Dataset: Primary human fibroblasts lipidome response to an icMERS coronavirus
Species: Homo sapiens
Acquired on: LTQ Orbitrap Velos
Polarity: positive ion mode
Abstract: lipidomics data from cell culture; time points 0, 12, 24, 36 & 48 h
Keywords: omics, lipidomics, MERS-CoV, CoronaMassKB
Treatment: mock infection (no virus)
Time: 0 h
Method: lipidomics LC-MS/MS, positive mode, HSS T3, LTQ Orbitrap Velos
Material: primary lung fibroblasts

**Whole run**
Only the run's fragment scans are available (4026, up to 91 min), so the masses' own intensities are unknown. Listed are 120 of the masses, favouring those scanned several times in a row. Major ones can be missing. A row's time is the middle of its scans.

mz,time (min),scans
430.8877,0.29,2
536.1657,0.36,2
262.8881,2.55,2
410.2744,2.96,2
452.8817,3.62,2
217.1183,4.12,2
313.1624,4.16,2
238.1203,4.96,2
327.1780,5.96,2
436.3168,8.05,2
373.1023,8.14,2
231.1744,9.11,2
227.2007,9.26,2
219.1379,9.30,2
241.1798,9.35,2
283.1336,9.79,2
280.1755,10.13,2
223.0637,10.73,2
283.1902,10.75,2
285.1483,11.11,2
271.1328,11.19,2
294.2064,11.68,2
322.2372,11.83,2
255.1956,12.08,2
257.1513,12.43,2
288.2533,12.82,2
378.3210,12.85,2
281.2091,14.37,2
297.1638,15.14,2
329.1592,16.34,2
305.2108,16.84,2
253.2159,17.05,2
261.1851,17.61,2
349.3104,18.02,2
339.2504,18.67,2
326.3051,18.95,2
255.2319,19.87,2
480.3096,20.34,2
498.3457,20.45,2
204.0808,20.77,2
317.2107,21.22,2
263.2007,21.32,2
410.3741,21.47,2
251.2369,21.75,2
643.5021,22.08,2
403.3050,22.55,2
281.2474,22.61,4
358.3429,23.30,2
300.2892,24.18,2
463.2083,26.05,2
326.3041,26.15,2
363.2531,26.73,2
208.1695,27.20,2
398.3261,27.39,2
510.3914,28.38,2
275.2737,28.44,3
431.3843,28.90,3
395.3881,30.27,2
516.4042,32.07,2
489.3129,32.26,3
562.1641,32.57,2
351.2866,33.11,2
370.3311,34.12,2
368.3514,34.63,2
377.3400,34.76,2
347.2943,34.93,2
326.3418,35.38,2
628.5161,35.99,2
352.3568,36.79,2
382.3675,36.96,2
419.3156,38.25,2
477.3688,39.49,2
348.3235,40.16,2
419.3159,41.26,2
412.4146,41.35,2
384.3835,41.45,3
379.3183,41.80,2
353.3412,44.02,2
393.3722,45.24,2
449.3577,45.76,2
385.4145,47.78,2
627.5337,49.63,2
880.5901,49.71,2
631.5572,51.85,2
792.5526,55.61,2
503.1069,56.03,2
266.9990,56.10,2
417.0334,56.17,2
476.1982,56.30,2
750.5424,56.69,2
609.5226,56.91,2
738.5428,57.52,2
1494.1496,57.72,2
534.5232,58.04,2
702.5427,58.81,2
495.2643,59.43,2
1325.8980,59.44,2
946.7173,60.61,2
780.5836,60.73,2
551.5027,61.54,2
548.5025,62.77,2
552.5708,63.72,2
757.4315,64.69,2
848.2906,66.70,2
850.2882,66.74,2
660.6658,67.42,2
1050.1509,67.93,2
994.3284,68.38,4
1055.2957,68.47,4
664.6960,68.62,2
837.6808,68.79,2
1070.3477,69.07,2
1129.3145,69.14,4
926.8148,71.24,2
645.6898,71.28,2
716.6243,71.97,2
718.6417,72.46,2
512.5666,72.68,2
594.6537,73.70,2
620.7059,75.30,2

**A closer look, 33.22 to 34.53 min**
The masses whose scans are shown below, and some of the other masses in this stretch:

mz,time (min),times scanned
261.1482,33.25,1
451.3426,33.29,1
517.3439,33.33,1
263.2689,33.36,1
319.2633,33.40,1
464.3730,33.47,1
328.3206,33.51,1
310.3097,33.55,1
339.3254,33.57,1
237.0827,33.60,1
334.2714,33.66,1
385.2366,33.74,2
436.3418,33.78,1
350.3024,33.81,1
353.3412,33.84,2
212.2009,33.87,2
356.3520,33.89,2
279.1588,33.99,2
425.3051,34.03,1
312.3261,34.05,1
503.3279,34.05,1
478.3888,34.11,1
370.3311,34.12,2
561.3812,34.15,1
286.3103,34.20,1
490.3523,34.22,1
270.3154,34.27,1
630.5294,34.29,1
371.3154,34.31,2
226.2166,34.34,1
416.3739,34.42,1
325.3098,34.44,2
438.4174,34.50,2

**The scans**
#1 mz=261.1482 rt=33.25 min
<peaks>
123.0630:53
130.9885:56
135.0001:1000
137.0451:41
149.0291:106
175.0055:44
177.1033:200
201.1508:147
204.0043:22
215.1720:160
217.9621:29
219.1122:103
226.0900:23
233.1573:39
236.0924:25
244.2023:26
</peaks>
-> Best ion formula, uncertain: C16H21O3+. Another ion of the same compound would help confirm this. Much of the strong signal is not assigned to this ion.

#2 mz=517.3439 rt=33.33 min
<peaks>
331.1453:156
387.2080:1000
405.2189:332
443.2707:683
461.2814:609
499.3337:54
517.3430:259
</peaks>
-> Losses from the precursor: C4H8 to 461.2814. Tentative formulas, best first: C31H50O4P+, score 0.55. The first would be C31H49O4P as [M+H]+. Assuming C31H50O4P+: assigned ions: 499.3337 C31H48O3P+, 461.2814 C27H42O4P+, 443.2707 C27H40O3P+, 405.2189 C23H34O4P+, 387.2080 C23H32O3P+, 331.1453 C19H24O3P+.

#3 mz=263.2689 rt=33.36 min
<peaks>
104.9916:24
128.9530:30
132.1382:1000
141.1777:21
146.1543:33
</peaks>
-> Best ion formula, uncertain: C14H35N2O2+.
Annotated peaks:
- 132.1382 C7H18NO+

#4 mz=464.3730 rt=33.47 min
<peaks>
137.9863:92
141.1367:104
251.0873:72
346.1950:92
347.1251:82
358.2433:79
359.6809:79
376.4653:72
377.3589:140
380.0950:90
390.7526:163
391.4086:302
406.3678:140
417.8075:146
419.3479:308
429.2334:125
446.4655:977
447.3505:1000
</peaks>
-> Best ion formula, uncertain: C28H50NO4+.

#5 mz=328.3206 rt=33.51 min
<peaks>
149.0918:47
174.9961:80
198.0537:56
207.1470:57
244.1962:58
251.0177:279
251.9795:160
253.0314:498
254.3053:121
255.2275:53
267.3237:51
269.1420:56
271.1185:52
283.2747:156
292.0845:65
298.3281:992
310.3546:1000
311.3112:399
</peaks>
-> Best ion formula, uncertain: C20H42NO2+.

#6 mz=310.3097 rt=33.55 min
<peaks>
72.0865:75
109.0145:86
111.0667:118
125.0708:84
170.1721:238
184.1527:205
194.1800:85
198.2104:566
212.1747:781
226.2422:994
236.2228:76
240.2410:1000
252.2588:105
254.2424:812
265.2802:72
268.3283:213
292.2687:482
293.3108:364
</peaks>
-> Best ion formula, uncertain: C20H40NO+. This scan alone may not settle the call. Much of the strong signal is not assigned to this ion.

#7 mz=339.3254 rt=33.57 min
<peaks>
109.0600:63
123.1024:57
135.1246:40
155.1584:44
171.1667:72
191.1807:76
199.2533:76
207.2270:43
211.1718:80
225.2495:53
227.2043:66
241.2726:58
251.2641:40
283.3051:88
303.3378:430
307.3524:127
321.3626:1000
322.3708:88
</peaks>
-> Ion formula C22H43O2+; adduct and structure open. This scan alone may not settle the call. Much of the strong signal is not assigned to this ion.

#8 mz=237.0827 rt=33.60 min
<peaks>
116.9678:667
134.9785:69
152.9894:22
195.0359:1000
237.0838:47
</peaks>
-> Reads as inorganic or metal-containing ion.

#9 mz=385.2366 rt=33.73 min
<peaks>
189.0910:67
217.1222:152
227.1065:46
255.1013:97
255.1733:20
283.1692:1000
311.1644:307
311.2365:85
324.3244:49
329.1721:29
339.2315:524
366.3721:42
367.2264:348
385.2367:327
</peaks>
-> Ion formula C24H33O4+; adduct and structure open.
Annotated peaks:
- 385.2367 C24H33O4+ precursor
- 367.2264 C24H31O3+
- 339.2315 C23H31O2+
- 311.2365 C22H31O+
- 311.1644 C20H23O3+
- 283.1692 C19H23O2+
- 255.1013 C16H15O3+
- 227.1065 C15H15O2+
- 217.1222 C14H17O2+
- 189.0910 C12H13O2+

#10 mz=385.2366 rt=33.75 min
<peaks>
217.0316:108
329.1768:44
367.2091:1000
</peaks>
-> Ion formula C24H33O4+; adduct and structure open. This scan alone may not settle the call. Much of the strong signal is not assigned to this ion.

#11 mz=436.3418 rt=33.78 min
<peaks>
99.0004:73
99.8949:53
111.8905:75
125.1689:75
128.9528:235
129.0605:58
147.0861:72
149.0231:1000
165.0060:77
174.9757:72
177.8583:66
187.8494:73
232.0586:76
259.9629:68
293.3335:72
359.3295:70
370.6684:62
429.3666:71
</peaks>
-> Best ion formula, uncertain: C26H46NO4+. Likely class: Benzene and substituted derivatives.
Annotated peaks:
- 359.3295 C25H43O+
- 149.0231 C8H5O3+

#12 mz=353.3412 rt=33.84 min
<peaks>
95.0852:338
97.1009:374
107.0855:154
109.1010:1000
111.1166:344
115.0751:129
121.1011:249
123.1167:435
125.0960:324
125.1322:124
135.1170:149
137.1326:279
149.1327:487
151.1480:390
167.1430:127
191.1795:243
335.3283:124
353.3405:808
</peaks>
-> C23H45O2+; most likely C23H44O2 as [M+H]+. No structure assigned.
Annotated peaks:
- 353.3405 C23H45O2+ precursor
- 191.1795 C14H23+
- 167.1430 C11H19O+
- 151.1480 C11H19+
- 149.1327 C11H17+
- 137.1326 C10H17+
- 135.1170 C10H15+
- 125.1322 C9H17+
- 125.0960 C8H13O+
- 123.1167 C9H15+
- 121.1011 C9H13+
- 115.0751 C6H11O2+
- 111.1166 C8H15+
- 109.1010 C8H13+
- 107.0855 C8H11+
- 97.1009 C7H13+
- 95.0852 C7H11+

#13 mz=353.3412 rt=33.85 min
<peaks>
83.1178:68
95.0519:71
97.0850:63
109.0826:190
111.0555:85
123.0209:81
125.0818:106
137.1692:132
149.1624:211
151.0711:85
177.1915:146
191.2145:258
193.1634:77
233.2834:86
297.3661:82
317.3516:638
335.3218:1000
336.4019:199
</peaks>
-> Ion formula C23H45O2+; adduct and structure open. This scan alone may not settle the call. Much of the strong signal is not assigned to this ion.

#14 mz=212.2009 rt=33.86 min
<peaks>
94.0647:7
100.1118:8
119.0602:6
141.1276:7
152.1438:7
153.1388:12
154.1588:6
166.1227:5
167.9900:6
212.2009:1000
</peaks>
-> C13H26NO+; most likely C13H25NO as [M+H]+. No structure assigned. This scan alone may not settle the call.
Annotated peaks:
- 212.2009 C13H26NO+ precursor
- 154.1588 C10H20N+
- 152.1438 C10H18N+
- 141.1276 C9H17O+
- 100.1118 C6H14N+
- 94.0647 C6H8N+

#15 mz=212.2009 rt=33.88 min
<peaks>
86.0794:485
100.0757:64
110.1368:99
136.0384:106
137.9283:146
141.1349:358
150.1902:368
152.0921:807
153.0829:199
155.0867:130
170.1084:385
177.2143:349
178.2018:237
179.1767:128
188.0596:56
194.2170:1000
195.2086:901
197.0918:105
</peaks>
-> Best ion formula, uncertain: C13H26NO+. This scan alone may not settle the call. Much of the strong signal is not assigned to this ion.

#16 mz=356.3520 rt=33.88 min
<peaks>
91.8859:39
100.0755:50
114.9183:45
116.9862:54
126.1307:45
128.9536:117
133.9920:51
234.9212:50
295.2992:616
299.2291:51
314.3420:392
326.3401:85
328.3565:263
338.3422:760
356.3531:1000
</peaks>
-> Ion formula C22H46NO2+; adduct and structure open.
Annotated peaks:
- 356.3531 C22H46NO2+ precursor
- 338.3422 C22H44NO+
- 328.3565 C21H46NO+
- 314.3420 C20H44NO+
- 295.2992 C20H39O+
- 100.0755 C5H10NO+
Ranked candidates for C22H45NO2 [M+H]+:
- 6-(hexadecylamino)hexanoic acid, CCCCCCCCCCCCCCCCNCCCCCC(=O)O, p=12%
- Arachidoyl Ethanolamide, CCCCCCCCCCCCCCCCCCCC(=O)NCCO, p=5%
- 18-morpholin-4-yloctadecan-7-ol, CCCCCCC(O)CCCCCCCCCCCN1CCOCC1, p=4%
- other, p=79%

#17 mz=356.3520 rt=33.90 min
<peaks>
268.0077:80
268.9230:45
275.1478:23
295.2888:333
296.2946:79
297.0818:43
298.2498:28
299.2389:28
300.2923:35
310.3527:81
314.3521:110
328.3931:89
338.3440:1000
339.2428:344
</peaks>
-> Best ion formula, uncertain: C22H46NO2+.

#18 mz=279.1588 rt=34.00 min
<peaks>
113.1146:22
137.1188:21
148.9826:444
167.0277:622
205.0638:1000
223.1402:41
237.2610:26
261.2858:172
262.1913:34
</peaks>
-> Ion formula C16H23O4+; adduct and structure open. This scan alone may not settle the call. Much of the strong signal is not assigned to this ion.

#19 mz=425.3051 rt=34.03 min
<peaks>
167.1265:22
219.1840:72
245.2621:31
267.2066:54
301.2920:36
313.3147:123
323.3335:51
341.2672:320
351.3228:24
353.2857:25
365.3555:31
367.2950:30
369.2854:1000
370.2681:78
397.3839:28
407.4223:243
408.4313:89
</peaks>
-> Best ion formula, uncertain: C28H41O3+. This scan alone may not settle the call. Much of the strong signal is not assigned to this ion.

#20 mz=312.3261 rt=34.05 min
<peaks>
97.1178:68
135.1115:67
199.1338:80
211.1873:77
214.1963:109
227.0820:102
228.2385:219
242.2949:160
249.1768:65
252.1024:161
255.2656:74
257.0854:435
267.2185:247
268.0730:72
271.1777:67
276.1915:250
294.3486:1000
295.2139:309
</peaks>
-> Best ion formula, uncertain: C20H42NO+. This scan alone may not settle the call.

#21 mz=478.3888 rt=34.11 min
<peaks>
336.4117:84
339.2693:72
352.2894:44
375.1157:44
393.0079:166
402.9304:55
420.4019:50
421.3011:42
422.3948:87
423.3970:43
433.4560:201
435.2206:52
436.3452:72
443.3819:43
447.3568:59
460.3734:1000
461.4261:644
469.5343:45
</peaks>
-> Best ion formula, uncertain: C29H52NO4+.

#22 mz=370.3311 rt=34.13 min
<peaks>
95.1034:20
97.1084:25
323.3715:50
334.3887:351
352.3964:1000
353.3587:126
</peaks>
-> Best ion formula, uncertain: C22H44NO3+. Much of the strong signal is not assigned to this ion.

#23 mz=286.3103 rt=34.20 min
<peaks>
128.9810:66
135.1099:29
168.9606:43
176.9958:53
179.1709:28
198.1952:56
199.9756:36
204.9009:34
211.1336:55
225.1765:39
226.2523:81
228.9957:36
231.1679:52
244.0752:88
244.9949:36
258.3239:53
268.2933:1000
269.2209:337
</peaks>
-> Best ion formula, uncertain: C18H40NO+.

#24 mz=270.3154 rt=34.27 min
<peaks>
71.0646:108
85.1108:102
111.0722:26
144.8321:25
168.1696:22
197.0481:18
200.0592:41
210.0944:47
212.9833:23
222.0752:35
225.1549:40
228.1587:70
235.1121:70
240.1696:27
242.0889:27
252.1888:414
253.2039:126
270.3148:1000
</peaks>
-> Best ion formula, uncertain: C18H40N+.

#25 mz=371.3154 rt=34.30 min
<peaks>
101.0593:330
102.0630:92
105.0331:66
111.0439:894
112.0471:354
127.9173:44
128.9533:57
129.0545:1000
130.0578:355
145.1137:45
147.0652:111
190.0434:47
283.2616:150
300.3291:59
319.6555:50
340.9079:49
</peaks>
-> [M+H]+ of C22H42O4; probably Di(2-ethylhexyl) adipate, CCCCC(CC)COC(=O)CCCCC(=O)OCC(CC)CCCC or a near isomer. Likely class: Fatty Acyls.
Annotated peaks:
- 147.0652 C6H11O4+
- 129.0545 C6H9O3+
- 111.0439 C6H7O2+
- 105.0331 C7H5O+
- 101.0593 C5H9O2+
Ranked candidates for C22H42O4 [M+H]+:
- Di(2-ethylhexyl) adipate, CCCCC(CC)COC(=O)CCCCC(=O)OCC(CC)CCCC, p=42%
- other, p=58%

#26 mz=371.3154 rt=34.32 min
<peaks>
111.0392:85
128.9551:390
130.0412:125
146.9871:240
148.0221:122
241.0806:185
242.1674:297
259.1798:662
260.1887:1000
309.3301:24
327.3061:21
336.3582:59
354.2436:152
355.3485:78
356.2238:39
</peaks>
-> Ion formula C22H43O4+; adduct and structure open. This scan alone may not settle the call. Much of the strong signal is not assigned to this ion.

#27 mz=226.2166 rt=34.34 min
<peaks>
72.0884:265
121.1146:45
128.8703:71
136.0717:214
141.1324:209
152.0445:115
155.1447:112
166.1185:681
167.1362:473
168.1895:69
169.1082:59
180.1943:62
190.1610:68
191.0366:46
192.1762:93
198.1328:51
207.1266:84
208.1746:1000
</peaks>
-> Best ion formula, uncertain: C14H28NO+. This scan alone may not settle the call. Much of the strong signal is not assigned to this ion.

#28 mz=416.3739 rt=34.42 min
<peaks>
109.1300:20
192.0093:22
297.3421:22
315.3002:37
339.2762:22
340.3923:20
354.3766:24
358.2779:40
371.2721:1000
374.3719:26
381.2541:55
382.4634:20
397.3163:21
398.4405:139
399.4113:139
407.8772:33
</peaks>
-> Best ion formula, uncertain: C24H50NO4+. This scan alone may not settle the call. Much of the strong signal is not assigned to this ion.

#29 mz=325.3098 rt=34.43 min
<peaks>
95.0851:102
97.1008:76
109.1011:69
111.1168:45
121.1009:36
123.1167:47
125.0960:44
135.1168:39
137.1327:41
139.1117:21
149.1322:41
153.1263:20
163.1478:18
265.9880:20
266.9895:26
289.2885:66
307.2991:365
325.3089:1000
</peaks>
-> C21H41O2+; most likely C21H40O2 as [M+H]+. No structure assigned. Likely class: Fatty Acyls.
Annotated peaks:
- 325.3089 C21H41O2+ precursor
- 307.2991 C21H39O+
- 289.2885 C21H37+
- 163.1478 C12H19+
- 153.1263 C10H17O+
- 149.1322 C11H17+
- 139.1117 C9H15O+
- 137.1327 C10H17+
- 135.1168 C10H15+
- 125.0960 C8H13O+
- 123.1167 C9H15+
- 121.1009 C9H13+
- 111.1168 C8H15+
- 109.1011 C8H13+
- 97.1008 C7H13+
- 95.0851 C7H11+

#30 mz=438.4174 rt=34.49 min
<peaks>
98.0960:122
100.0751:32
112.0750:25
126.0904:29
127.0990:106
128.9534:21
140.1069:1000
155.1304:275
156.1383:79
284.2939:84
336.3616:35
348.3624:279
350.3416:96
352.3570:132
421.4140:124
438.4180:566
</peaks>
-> Small ions: 156.1383 C9H18NO+, 140.1069 C8H14NO+, 98.0960 C6H12N+.

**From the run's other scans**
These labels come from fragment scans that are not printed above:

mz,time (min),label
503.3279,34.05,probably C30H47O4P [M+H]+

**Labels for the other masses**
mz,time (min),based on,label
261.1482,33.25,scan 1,tentatively C16H21O3+ (the spectrum may be mixed)
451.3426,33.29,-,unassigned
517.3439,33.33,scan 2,unassigned
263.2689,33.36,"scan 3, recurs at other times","tentatively C14H35N2O2+ (perhaps background, or a peak's tail)"
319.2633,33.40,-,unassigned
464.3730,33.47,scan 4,tentatively C28H50NO4+
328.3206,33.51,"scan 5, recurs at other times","tentatively C20H42NO2+ (perhaps background, or a peak's tail)"
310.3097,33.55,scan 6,tentatively C20H40NO+ (the spectrum may be mixed)
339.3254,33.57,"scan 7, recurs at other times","probably C22H43O2+ (the spectrum may be mixed) (perhaps background, or a peak's tail)"
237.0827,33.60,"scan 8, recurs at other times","probably an inorganic or metal-containing ion (perhaps background, or a peak's tail)"
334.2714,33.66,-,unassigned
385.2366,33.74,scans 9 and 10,C24H33O4+
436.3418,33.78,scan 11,tentatively C26H46NO4+
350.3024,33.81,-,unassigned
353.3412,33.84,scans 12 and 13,probably C23H44O2 [M+H]+
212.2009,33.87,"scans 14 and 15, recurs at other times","probably C13H25NO [M+H]+ (perhaps background, or a peak's tail)"
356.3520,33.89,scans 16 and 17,C22H46NO2+
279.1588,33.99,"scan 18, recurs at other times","probably C16H23O4+ (the spectrum may be mixed) (perhaps background, or a peak's tail)"
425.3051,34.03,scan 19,tentatively C28H41O3+ (the spectrum may be mixed)
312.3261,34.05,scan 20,tentatively C20H42NO+
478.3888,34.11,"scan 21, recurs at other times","tentatively C29H52NO4+ (perhaps background, or a peak's tail)"
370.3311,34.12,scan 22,tentatively C22H44NO3+ (the spectrum may be mixed)
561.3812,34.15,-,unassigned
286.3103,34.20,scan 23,tentatively C18H40NO+
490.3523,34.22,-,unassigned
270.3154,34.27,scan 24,tentatively C18H40N+
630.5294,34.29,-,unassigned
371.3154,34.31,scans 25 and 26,"likely Di(2-ethylhexyl) adipate or an isomer, C22H42O4 [M+H]+, usually a lab contaminant"
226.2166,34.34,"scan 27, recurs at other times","tentatively C14H28NO+ (the spectrum may be mixed) (perhaps background, or a peak's tail)"
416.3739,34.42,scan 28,tentatively C24H50NO4+ (the spectrum may be mixed)
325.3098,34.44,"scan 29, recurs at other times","probably C21H40O2 [M+H]+ (perhaps background, or a peak's tail)"
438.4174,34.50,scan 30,unassigned